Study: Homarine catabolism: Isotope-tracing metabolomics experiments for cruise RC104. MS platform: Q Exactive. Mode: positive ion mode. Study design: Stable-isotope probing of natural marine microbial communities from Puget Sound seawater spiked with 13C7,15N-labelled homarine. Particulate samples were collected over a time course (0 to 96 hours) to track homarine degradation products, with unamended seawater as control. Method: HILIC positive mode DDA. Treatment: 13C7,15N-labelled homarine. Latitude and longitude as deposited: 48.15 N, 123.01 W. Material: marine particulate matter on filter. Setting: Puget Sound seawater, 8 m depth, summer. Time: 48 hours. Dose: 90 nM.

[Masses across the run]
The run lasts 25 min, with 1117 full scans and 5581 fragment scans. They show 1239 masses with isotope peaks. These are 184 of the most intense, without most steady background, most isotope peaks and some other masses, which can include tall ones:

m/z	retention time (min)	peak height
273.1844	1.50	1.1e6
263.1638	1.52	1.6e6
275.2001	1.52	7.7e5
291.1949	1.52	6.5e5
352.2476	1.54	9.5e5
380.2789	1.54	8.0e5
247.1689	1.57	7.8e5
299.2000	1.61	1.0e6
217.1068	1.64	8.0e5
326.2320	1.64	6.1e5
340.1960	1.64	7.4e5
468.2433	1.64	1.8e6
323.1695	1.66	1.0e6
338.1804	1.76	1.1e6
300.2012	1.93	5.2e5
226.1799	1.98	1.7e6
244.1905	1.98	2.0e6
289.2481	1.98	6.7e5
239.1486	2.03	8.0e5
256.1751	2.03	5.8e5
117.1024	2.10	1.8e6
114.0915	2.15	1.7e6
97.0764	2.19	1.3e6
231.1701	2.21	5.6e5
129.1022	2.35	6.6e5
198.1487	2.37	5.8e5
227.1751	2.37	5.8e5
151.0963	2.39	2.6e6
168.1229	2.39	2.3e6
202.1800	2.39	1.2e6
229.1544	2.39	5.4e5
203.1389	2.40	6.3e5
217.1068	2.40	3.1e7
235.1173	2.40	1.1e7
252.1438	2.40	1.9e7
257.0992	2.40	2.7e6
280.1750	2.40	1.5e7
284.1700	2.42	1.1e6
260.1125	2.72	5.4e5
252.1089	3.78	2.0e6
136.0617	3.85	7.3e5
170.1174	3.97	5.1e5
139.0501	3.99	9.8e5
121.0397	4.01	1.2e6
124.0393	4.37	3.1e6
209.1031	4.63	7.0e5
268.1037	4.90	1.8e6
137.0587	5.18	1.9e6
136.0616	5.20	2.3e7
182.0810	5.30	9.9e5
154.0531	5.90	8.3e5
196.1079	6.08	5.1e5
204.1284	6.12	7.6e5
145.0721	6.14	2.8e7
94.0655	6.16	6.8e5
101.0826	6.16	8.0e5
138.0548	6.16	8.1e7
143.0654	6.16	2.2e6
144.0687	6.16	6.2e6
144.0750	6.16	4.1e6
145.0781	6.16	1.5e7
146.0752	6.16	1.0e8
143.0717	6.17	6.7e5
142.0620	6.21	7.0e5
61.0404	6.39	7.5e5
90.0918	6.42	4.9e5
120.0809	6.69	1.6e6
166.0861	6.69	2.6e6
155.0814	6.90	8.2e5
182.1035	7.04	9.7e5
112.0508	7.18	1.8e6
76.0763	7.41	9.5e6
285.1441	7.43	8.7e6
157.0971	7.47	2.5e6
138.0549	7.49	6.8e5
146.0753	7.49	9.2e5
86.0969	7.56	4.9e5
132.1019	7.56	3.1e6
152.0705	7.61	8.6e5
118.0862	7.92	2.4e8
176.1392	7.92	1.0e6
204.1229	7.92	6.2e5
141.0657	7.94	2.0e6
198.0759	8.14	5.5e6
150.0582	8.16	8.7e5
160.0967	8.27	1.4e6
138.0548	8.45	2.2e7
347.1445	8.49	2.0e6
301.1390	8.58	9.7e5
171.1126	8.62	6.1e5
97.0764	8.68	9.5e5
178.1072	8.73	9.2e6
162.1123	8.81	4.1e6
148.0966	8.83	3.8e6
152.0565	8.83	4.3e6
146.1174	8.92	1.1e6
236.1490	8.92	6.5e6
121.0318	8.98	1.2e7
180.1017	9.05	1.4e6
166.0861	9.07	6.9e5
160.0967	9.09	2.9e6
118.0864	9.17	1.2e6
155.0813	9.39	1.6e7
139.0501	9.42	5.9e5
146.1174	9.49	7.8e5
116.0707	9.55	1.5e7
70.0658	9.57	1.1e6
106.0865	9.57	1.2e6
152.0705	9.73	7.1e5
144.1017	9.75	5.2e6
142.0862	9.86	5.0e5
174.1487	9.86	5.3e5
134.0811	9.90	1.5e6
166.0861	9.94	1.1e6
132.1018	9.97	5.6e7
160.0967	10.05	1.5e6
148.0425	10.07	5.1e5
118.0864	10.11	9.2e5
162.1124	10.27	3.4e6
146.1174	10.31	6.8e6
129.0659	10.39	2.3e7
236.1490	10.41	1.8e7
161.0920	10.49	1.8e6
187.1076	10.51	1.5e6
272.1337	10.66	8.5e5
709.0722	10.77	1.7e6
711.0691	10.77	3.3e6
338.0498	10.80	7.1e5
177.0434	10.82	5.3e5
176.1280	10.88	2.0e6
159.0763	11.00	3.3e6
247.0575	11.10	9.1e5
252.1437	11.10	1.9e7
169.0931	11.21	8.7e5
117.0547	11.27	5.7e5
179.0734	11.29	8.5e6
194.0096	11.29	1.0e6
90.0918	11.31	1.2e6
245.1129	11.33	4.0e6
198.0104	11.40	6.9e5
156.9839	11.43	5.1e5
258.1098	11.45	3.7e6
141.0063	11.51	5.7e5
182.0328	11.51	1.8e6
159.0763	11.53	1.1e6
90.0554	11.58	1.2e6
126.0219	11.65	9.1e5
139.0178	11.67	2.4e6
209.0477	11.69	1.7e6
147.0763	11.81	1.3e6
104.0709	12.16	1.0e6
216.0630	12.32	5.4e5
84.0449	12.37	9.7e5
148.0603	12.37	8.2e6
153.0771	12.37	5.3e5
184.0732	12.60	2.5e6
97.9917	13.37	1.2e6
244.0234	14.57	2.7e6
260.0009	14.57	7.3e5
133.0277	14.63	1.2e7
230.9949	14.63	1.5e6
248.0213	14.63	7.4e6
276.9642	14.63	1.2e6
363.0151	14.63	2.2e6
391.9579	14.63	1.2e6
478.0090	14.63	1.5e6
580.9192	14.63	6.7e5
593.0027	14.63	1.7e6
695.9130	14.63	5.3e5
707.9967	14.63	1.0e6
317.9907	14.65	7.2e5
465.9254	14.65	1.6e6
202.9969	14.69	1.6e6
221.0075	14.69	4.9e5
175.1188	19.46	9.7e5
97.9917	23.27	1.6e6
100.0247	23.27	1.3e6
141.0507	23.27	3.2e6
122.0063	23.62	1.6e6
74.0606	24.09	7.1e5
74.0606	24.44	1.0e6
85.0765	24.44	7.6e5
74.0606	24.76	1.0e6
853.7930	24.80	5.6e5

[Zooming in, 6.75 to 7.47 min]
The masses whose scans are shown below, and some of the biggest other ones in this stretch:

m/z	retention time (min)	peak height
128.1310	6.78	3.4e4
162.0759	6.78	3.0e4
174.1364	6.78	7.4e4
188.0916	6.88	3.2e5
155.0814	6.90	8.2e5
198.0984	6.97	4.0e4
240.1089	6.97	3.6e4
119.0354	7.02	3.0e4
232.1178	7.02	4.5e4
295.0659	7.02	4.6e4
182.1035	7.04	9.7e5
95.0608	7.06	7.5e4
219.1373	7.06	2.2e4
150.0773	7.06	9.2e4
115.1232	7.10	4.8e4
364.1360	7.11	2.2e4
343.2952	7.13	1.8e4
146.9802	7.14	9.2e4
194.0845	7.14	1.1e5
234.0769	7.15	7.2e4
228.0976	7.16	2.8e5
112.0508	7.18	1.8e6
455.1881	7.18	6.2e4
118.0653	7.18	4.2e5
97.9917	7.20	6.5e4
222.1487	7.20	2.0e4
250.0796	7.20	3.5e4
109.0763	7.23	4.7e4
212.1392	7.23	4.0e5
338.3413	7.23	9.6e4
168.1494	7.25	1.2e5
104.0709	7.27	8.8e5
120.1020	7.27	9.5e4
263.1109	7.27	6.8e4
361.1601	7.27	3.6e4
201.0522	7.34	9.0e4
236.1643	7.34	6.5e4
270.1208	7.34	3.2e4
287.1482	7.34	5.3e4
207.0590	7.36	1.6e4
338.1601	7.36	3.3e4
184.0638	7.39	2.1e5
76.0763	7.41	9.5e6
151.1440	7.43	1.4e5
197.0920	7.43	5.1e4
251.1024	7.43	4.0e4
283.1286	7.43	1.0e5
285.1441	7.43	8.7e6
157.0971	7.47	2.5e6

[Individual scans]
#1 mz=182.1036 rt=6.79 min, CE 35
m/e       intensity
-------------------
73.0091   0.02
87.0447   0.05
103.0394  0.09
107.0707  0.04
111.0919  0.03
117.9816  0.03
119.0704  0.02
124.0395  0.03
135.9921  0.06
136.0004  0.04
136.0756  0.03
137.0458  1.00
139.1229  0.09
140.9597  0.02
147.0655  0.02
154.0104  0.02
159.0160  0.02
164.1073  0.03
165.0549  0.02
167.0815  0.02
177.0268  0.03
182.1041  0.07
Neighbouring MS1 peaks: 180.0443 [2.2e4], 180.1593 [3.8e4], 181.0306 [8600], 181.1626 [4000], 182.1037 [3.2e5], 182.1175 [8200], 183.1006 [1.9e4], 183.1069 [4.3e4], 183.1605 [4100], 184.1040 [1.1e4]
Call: Ion C7H12N5O+, likely [M+H]+ of C7H11N5O; structure open. A better scan would help confirm this.
Peaks: m/z 137.0458 C5H5N4O+ (loss of C2H7N) | m/z 182.1041 C7H12N5O+ (precursor)

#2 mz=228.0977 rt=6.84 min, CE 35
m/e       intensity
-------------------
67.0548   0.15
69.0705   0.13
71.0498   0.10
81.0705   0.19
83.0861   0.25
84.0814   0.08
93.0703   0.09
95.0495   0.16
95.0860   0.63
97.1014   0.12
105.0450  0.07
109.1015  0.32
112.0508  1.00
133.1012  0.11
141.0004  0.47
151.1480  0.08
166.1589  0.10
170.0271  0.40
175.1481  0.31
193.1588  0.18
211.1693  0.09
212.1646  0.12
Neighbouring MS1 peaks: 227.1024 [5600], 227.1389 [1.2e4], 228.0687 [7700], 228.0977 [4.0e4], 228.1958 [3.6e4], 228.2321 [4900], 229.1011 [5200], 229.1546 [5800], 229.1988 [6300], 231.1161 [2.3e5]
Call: [M+H]+ of C9H13N3O4; a weak lead is Deoxycytidine, N=c1ccn(C2CC(O)C(CO)O2)c(O)n1 or something close to it. The spectrum may be mixed.
Chance of each structure for C9H13N3O4 [M+H]+: Deoxycytidine, N=c1ccn(C2CC(O)C(CO)O2)c(O)n1: 35% | CC1OC(n2ccc(N)nc2=O)C(O)C1O: 4% | Pentopyranine-C, N=c1ccn(C2OCC(O)CC2O)c(O)n1: 3% | none of these: 58%
Peaks: m/z 67.0548 C5H7+ (loss of C4H7N3O4) | m/z 69.0705 C5H9+ (loss of C4H5N3O4) | m/z 71.0498 C4H7O+ (loss of C5H7N3O3) | m/z 81.0705 C6H9+ (loss of C3H5N3O4) | m/z 83.0861 C6H11+ (loss of C3H3N3O4) | m/z 84.0814 C5H10N+ (loss of C4H4N2O4) | m/z 93.0703 C7H9+ (loss of C2H5N3O4) | m/z 95.0495 C6H7O+ (loss of C3H7N3O3) | m/z 95.0860 C7H11+ (loss of C2H3N3O4) | m/z 97.1014 C7H13+ (loss of C2HN3O4) | m/z 105.0450 C6H5N2+ (loss of C3H9NO4) | m/z 109.1015 C8H13+ (loss of CHN3O4) | m/z 112.0508 C4H6N3O+ (loss of C5H8O3)

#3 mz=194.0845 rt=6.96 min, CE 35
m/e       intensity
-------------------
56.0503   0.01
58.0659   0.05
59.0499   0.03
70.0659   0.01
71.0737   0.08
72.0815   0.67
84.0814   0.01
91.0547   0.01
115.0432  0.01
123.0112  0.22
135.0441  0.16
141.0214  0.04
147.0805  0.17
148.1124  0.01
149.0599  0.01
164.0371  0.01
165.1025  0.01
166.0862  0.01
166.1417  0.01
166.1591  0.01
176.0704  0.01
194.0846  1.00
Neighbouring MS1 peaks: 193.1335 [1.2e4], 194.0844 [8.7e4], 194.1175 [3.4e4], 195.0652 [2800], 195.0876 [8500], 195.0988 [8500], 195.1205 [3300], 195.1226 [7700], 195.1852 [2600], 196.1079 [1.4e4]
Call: Tentative composition C7H16NO3S+.
Peaks: m/z 58.0659 C3H8N+ (loss of C4H8O3S) | m/z 72.0815 C4H10N+ (loss of C3H6O3S) | m/z 123.0112 C3H7O3S+ (loss of C4H9N) | m/z 194.0846 C7H16NO3S+ (precursor)

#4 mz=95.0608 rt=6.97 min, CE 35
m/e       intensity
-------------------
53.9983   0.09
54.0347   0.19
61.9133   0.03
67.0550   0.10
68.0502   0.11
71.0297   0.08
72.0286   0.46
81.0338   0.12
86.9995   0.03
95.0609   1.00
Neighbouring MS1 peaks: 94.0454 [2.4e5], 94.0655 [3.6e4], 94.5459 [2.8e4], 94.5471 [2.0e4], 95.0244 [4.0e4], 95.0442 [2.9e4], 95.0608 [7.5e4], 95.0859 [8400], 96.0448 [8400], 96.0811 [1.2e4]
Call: Formula: undetermined. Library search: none. The spectrum may be mixed.

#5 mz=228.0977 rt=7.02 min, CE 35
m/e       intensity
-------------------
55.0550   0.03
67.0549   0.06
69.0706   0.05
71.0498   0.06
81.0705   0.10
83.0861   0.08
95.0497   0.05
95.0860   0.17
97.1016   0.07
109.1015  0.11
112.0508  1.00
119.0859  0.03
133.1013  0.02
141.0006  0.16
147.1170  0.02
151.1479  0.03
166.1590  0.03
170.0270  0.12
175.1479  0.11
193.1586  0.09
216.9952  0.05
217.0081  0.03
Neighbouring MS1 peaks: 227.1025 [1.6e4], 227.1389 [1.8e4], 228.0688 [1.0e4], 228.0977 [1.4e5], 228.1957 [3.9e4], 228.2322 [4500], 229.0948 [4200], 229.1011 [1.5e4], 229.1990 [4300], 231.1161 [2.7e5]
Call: [M+H]+ of C9H13N3O4; a weak lead is Deoxycytidine, N=c1ccn(C2CC(O)C(CO)O2)c(O)n1 or something close to it.
Chance of each structure for C9H13N3O4 [M+H]+: Deoxycytidine, N=c1ccn(C2CC(O)C(CO)O2)c(O)n1: 35% | CC1OC(n2ccc(N)nc2=O)C(O)C1O: 4% | Pentopyranine-C, N=c1ccn(C2OCC(O)CC2O)c(O)n1: 3% | none of these: 58%
Peaks: m/z 67.0549 C5H7+ (loss of C4H7N3O4) | m/z 69.0706 C5H9+ (loss of C4H5N3O4) | m/z 71.0498 C4H7O+ (loss of C5H7N3O3) | m/z 81.0705 C6H9+ (loss of C3H5N3O4) | m/z 83.0861 C6H11+ (loss of C3H3N3O4) | m/z 95.0497 C6H7O+ (loss of C3H7N3O3) | m/z 95.0860 C7H11+ (loss of C2H3N3O4) | m/z 97.1016 C7H13+ (loss of C2HN3O4) | m/z 109.1015 C8H13+ (loss of CHN3O4) | m/z 112.0508 C4H6N3O+ (loss of C5H8O3)

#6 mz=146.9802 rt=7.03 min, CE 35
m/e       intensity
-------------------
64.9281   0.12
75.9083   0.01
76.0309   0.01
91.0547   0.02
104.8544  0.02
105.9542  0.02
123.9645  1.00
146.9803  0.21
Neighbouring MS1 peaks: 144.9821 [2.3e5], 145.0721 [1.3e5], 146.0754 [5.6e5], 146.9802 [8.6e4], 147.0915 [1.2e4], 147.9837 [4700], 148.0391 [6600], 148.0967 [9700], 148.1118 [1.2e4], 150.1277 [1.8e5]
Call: Likely magnesium adduct ion: MgC2H4N2O2Cl+.

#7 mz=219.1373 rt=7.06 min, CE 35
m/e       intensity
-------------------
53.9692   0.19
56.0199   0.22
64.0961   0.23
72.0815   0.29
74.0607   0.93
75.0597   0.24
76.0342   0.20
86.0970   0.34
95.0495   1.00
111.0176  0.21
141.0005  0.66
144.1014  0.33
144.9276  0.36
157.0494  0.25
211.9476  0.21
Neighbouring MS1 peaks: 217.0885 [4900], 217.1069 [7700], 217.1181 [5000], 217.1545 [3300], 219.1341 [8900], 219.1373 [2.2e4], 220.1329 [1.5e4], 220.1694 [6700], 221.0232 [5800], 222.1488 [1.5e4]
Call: Low-mass fragments fit 95.0495 C6H7O+, 86.0970 C5H12N+, 72.0815 C4H10N+. Formula: undetermined. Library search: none.

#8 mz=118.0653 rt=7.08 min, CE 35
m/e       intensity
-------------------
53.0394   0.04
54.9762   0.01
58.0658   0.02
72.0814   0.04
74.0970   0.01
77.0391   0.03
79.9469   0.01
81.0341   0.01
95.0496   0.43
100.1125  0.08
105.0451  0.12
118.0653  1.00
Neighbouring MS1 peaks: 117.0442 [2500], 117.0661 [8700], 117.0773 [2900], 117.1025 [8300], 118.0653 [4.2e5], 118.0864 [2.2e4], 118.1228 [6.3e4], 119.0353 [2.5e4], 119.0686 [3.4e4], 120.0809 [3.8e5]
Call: Tentative composition C8H8N+.

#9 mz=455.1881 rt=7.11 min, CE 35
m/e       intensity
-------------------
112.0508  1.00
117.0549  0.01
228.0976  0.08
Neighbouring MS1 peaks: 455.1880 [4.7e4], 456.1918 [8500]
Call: This mass peaks at the same time as that of scan 2, and together they fit one molecule, C9H13N3O4, as [M+H]+ there and [2M+H]+ here. [2M+H]+ of C9H13N3O4; a weak lead is Deoxycytidine, N=c1ccn(C2CC(O)C(CO)O2)c(O)n1 or something close to it. This ion alone may not settle the call.
Peaks: m/z 112.0508 C4H6N3O+ | m/z 228.0976 C9H14N3O4+

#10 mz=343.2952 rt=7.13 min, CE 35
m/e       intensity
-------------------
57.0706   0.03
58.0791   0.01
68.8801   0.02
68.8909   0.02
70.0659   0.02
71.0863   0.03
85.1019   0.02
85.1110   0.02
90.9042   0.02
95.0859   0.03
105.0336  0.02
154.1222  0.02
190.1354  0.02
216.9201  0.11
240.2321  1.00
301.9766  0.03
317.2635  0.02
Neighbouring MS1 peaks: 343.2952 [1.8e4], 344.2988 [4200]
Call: Lauramidopropyl betaine, C19H39N2O3, [M]+, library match (level 2). SMILES CCCCCCCCCCCC(=O)NCCC[N+](C)(C)CC(=O)O The spectrum does not place double bonds or branches. Compound class: Organic acids and derivatives > Carboxylic acids and derivatives.
Peaks: m/z 57.0706 C4H9+ | m/z 71.0863 C5H11+ | m/z 85.1019 C6H13+ | m/z 95.0859 C7H11+ | m/z 240.2321 C15H30NO+ (loss of C4H9NO2)

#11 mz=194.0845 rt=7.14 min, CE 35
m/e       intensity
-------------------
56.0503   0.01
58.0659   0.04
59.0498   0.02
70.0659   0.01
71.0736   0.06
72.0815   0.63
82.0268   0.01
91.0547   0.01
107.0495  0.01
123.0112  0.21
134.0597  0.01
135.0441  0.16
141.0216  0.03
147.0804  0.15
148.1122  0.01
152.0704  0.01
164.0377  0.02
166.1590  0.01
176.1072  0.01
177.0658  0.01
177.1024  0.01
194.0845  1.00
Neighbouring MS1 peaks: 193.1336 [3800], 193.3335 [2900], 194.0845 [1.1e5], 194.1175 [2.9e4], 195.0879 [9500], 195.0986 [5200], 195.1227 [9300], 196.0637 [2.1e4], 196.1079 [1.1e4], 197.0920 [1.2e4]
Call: Tentative composition C7H16NO3S+.
Peaks: m/z 58.0659 C3H8N+ (loss of C4H8O3S) | m/z 72.0815 C4H10N+ (loss of C3H6O3S) | m/z 123.0112 C3H7O3S+ (loss of C4H9N) | m/z 194.0845 C7H16NO3S+ (precursor)

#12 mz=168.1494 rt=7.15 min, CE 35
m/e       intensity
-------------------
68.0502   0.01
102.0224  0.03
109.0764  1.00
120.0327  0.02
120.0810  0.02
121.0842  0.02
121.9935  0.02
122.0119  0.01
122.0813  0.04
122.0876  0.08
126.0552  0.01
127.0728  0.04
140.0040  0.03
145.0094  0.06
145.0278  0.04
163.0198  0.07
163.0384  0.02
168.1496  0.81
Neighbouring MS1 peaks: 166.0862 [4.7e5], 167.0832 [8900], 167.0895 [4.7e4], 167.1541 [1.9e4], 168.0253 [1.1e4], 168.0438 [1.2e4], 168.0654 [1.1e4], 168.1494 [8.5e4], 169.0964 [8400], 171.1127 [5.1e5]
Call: Ion C9H18N3+, likely [M+H]+ of C9H17N3; structure open.
Chance of each structure for C9H17N3 [M+H]+: N-[2-(1H-imidazol-5-yl)ethyl]-N-methylpropan-2-amine, CC(C)N(C)CCc1cnc[nH]1: 7% | N-[2-(1H-imidazol-5-yl)ethyl]-N-methylpropan-1-amine, CCCN(C)CCc1cnc[nH]1: 6% | none of these: 87%
Peaks: m/z 109.0764 C6H9N2+ (loss of C3H9N) | m/z 168.1496 C9H18N3+ (precursor)

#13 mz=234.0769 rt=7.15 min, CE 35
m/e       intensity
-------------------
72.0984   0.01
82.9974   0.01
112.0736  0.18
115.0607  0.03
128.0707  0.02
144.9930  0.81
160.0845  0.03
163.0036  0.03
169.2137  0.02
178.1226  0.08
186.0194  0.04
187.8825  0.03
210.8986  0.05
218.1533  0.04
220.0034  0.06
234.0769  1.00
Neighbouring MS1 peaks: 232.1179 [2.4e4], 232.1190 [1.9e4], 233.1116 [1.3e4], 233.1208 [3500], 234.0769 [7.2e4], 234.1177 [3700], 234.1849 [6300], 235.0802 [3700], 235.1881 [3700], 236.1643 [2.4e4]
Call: Tentatively C[N+](C)(CCO)CCCS(=O)(=O)[O-] (C7H17NO4S, [M+Na]+). Class: Organic sulfonic acids and derivatives.
Chance of each structure for C7H17NO4S [M+Na]+: C[N+](C)(CCO)CCCS(=O)(=O)[O-]: 54% | none of these: 46%
Peaks: m/z 112.0736 C4H11NNaO+ (loss of C3H6O3S) | m/z 144.9930 C3H6NaO3S+ (loss of C4H11NO) | m/z 234.0769 C7H17NNaO4S+ (precursor)

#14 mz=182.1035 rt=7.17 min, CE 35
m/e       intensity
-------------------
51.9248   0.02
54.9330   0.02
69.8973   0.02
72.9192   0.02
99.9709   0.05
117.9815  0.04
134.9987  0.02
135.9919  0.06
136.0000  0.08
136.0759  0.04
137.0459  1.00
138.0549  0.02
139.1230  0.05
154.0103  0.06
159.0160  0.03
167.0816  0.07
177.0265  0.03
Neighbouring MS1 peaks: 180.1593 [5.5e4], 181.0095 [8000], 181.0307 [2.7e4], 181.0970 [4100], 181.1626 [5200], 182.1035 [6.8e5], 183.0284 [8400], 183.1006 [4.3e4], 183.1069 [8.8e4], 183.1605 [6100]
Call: Ion C7H12N5O+, likely [M+H]+ of C7H11N5O; structure open. A better scan would help confirm this.
Peaks: m/z 137.0459 C5H5N4O+ (loss of C2H7N)

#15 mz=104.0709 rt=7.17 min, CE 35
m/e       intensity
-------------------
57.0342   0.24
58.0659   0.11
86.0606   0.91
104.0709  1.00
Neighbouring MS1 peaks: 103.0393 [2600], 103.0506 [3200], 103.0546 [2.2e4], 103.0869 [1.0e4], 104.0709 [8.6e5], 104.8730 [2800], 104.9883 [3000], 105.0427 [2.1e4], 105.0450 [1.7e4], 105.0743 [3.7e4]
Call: [M+H]+ of C4H9NO2, probably 3-aminoisobutanoic acid, CC(CN)C(=O)O.
Chance of each structure for C4H9NO2 [M+H]+: 3-aminoisobutanoic acid, CC(CN)C(=O)O: 80% | none of these: 20%
Peaks: m/z 57.0342 C3H5O+ (loss of CH5NO) | m/z 58.0659 C3H8N+ (loss of CH2O2) | m/z 86.0606 C4H8NO+ (loss of H2O) | m/z 104.0709 C4H10NO2+ (precursor)

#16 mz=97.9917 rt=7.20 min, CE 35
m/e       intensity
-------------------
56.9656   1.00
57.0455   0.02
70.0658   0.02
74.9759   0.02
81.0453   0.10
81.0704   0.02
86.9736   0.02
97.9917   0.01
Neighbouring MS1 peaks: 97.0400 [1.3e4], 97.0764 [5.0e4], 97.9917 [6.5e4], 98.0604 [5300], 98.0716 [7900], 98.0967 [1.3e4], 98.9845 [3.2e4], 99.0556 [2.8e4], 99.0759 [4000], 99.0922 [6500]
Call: Likely inorganic or metal-containing ion. A better scan would help confirm this.

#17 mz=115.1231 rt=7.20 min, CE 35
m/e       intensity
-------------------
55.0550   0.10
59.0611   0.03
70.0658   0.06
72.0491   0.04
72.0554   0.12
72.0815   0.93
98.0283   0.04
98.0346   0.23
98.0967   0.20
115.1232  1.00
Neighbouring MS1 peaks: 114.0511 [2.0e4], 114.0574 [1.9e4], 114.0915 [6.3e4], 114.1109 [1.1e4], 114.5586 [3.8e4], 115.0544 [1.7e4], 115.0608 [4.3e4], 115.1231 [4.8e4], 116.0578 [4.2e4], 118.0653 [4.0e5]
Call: The ion is C6H15N2+.
Peaks: m/z 55.0550 C4H7+ (loss of C2H8N2) | m/z 70.0658 C4H8N+ (loss of C2H7N) | m/z 72.0815 C4H10N+ (loss of C2H5N) | m/z 98.0967 C6H12N+ (loss of NH3) | m/z 115.1232 C6H15N2+ (precursor)

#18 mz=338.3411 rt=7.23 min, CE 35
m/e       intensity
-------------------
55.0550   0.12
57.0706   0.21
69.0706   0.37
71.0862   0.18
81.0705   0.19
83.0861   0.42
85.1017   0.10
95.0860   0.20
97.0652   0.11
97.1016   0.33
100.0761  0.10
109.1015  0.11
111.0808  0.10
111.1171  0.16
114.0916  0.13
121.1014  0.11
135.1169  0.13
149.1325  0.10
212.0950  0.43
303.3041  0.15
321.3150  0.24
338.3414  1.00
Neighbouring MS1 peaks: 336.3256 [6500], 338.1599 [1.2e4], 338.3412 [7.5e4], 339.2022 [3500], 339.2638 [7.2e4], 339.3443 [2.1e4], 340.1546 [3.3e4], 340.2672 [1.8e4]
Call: The ion is C22H44NO+.
Peaks: m/z 55.0550 C4H7+ | m/z 57.0706 C4H9+ | m/z 69.0706 C5H9+ | m/z 71.0862 C5H11+ | m/z 81.0705 C6H9+ | m/z 83.0861 C6H11+ | m/z 85.1017 C6H13+ | m/z 95.0860 C7H11+ | m/z 97.0652 C6H9O+ | m/z 97.1016 C7H13+ | m/z 100.0761 C5H10NO+ | m/z 109.1015 C8H13+ | m/z 111.0808 C7H11O+ | m/z 111.1171 C8H15+ | m/z 114.0916 C6H12NO+ | m/z 121.1014 C9H13+ | m/z 135.1169 C10H15+ | m/z 149.1325 C11H17+ | m/z 321.3150 C22H41O+ (loss of NH3) | m/z 338.3414 C22H44NO+ (precursor)

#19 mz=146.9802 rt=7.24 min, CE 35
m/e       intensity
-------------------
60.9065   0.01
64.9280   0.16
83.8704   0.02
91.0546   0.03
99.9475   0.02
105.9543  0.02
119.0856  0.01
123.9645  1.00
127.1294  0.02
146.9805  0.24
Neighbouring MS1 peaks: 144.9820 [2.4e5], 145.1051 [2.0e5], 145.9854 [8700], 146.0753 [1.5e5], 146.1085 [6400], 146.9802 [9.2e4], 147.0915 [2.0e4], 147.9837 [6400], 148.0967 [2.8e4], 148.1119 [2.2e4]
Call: Likely magnesium adduct ion: MgC2H4N2O2Cl+.

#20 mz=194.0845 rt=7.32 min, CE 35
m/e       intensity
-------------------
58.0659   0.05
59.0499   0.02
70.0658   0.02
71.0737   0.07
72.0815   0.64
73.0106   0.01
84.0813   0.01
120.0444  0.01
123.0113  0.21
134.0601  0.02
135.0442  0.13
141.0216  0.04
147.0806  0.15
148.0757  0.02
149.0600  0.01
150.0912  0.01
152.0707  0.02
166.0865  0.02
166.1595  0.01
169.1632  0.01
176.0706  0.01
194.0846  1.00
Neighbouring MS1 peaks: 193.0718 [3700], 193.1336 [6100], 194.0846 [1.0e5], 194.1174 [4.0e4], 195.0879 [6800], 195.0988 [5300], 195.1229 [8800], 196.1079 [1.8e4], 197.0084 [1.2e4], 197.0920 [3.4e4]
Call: Tentative composition C7H16NO3S+.
Peaks: m/z 58.0659 C3H8N+ (loss of C4H8O3S) | m/z 72.0815 C4H10N+ (loss of C3H6O3S) | m/z 123.0113 C3H7O3S+ (loss of C4H9N) | m/z 194.0846 C7H16NO3S+ (precursor)

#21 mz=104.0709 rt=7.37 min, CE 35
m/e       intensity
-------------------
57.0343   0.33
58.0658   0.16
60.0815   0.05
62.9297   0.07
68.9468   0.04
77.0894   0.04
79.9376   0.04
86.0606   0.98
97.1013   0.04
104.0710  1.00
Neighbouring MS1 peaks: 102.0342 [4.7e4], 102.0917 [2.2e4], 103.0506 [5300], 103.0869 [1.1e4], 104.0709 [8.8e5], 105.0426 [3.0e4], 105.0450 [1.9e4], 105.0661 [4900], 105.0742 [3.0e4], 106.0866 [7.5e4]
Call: [M+H]+ of C4H9NO2, probably 3-aminoisobutanoic acid, CC(CN)C(=O)O.
Chance of each structure for C4H9NO2 [M+H]+: 3-aminoisobutanoic acid, CC(CN)C(=O)O: 79% | none of these: 21%
Peaks: m/z 57.0343 C3H5O+ (loss of CH5NO) | m/z 58.0658 C3H8N+ (loss of CH2O2) | m/z 60.0815 C3H10N+ (loss of CO2) | m/z 86.0606 C4H8NO+ (loss of H2O) | m/z 104.0710 C4H10NO2+ (precursor)

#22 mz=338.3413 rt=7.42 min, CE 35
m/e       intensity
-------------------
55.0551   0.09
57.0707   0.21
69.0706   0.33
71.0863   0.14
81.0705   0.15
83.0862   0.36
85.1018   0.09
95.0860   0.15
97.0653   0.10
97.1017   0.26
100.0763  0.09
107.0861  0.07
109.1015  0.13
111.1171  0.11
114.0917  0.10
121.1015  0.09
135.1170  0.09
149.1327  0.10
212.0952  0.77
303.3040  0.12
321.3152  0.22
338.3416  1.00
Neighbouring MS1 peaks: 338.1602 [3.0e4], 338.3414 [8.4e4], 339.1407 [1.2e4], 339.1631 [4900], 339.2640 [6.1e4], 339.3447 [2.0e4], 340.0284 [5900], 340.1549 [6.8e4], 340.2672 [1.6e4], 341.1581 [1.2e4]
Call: The ion is C22H44NO+.
Peaks: m/z 55.0551 C4H7+ | m/z 57.0707 C4H9+ | m/z 69.0706 C5H9+ | m/z 71.0863 C5H11+ | m/z 81.0705 C6H9+ | m/z 83.0862 C6H11+ | m/z 85.1018 C6H13+ | m/z 95.0860 C7H11+ | m/z 97.0653 C6H9O+ | m/z 97.1017 C7H13+ | m/z 100.0763 C5H10NO+ | m/z 107.0861 C8H11+ | m/z 109.1015 C8H13+ | m/z 111.1171 C8H15+ | m/z 114.0917 C6H12NO+ | m/z 121.1015 C9H13+ | m/z 135.1170 C10H15+ | m/z 149.1327 C11H17+ | m/z 321.3152 C22H41O+ (loss of NH3) | m/z 338.3416 C22H44NO+ (precursor)

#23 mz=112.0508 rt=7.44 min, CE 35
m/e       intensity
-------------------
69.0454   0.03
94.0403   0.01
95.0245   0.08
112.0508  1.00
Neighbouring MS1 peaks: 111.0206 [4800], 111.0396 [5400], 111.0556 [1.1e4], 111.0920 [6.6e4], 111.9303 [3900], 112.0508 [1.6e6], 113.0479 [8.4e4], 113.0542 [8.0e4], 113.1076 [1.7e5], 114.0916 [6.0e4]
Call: The ion is C4H6N3O+. May be an in-source fragment.
Peaks: m/z 69.0454 C3H5N2+ (loss of HNCO) | m/z 94.0403 C4H4N3+ (loss of H2O) | m/z 95.0245 C4H3N2O+ (loss of NH3) | m/z 112.0508 C4H6N3O+ (precursor)

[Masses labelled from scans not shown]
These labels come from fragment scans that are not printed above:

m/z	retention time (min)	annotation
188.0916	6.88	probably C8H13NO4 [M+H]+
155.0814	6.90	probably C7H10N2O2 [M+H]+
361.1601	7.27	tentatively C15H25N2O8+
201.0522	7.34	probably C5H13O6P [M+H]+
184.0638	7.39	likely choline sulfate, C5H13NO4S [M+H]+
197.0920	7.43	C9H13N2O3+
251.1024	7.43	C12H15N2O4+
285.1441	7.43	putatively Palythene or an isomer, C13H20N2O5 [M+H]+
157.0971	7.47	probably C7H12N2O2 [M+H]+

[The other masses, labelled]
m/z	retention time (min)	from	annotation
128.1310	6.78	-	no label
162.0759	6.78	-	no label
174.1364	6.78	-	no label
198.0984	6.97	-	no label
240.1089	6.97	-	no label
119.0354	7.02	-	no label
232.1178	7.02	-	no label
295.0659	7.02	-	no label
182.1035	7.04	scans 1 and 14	probably C7H11N5O [M+H]+
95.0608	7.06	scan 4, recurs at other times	no label (perhaps background, or a peak's tail)
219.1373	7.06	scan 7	no label
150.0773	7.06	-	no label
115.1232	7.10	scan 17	C6H15N2+
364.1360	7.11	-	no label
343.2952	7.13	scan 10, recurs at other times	putatively Lauramidopropyl betaine or an isomer, C19H39N2O3 [M]+, usually a lab contaminant (perhaps background, or a peak's tail)
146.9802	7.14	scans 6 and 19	probably a magnesium adduct ion
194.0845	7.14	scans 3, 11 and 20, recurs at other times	tentatively C7H16NO3S+ (perhaps background, or a peak's tail)
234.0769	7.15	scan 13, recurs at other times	tentatively C[N+](C)(CCO)CCCS(=O)(=O)[O-], C7H17NO4S [M+Na]+, usually a lab contaminant (perhaps background, or a peak's tail)
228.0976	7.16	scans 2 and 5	tentatively Deoxycytidine or an isomer, C9H13N3O4 [M+H]+ (the spectrum may be mixed)
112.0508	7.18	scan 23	C4H6N3O+
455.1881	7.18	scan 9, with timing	probably [2M+H]+ of the molecule that gives 228.0976 (tentatively Deoxycytidine or an isomer)
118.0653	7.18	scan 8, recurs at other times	tentatively C8H8N+ (perhaps background, or a peak's tail)
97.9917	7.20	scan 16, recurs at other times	probably an inorganic or metal-containing ion (perhaps background, or a peak's tail)
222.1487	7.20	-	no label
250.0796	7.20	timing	probably [M+Na]+ of the molecule that gives 228.0976 (tentatively Deoxycytidine or an isomer)
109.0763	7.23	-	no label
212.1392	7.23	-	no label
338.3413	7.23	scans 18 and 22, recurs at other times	C22H44NO+ (perhaps background, or a peak's tail)
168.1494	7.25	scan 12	probably C9H17N3 [M+H]+
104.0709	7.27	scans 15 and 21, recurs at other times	likely 3-aminoisobutanoic acid, C4H9NO2 [M+H]+ (perhaps background, or a peak's tail)
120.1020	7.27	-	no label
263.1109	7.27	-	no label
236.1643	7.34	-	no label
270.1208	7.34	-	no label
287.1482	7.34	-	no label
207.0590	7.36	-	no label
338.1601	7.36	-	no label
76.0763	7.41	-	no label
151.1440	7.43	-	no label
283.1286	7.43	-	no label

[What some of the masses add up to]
- At 7.16 min, 3 masses probably come from one molecule, tentatively Deoxycytidine or an isomer (C9H13N3O4): 228.0976 [M+H]+, 250.0796 [M+Na]+ and 455.1881 [2M+H]+.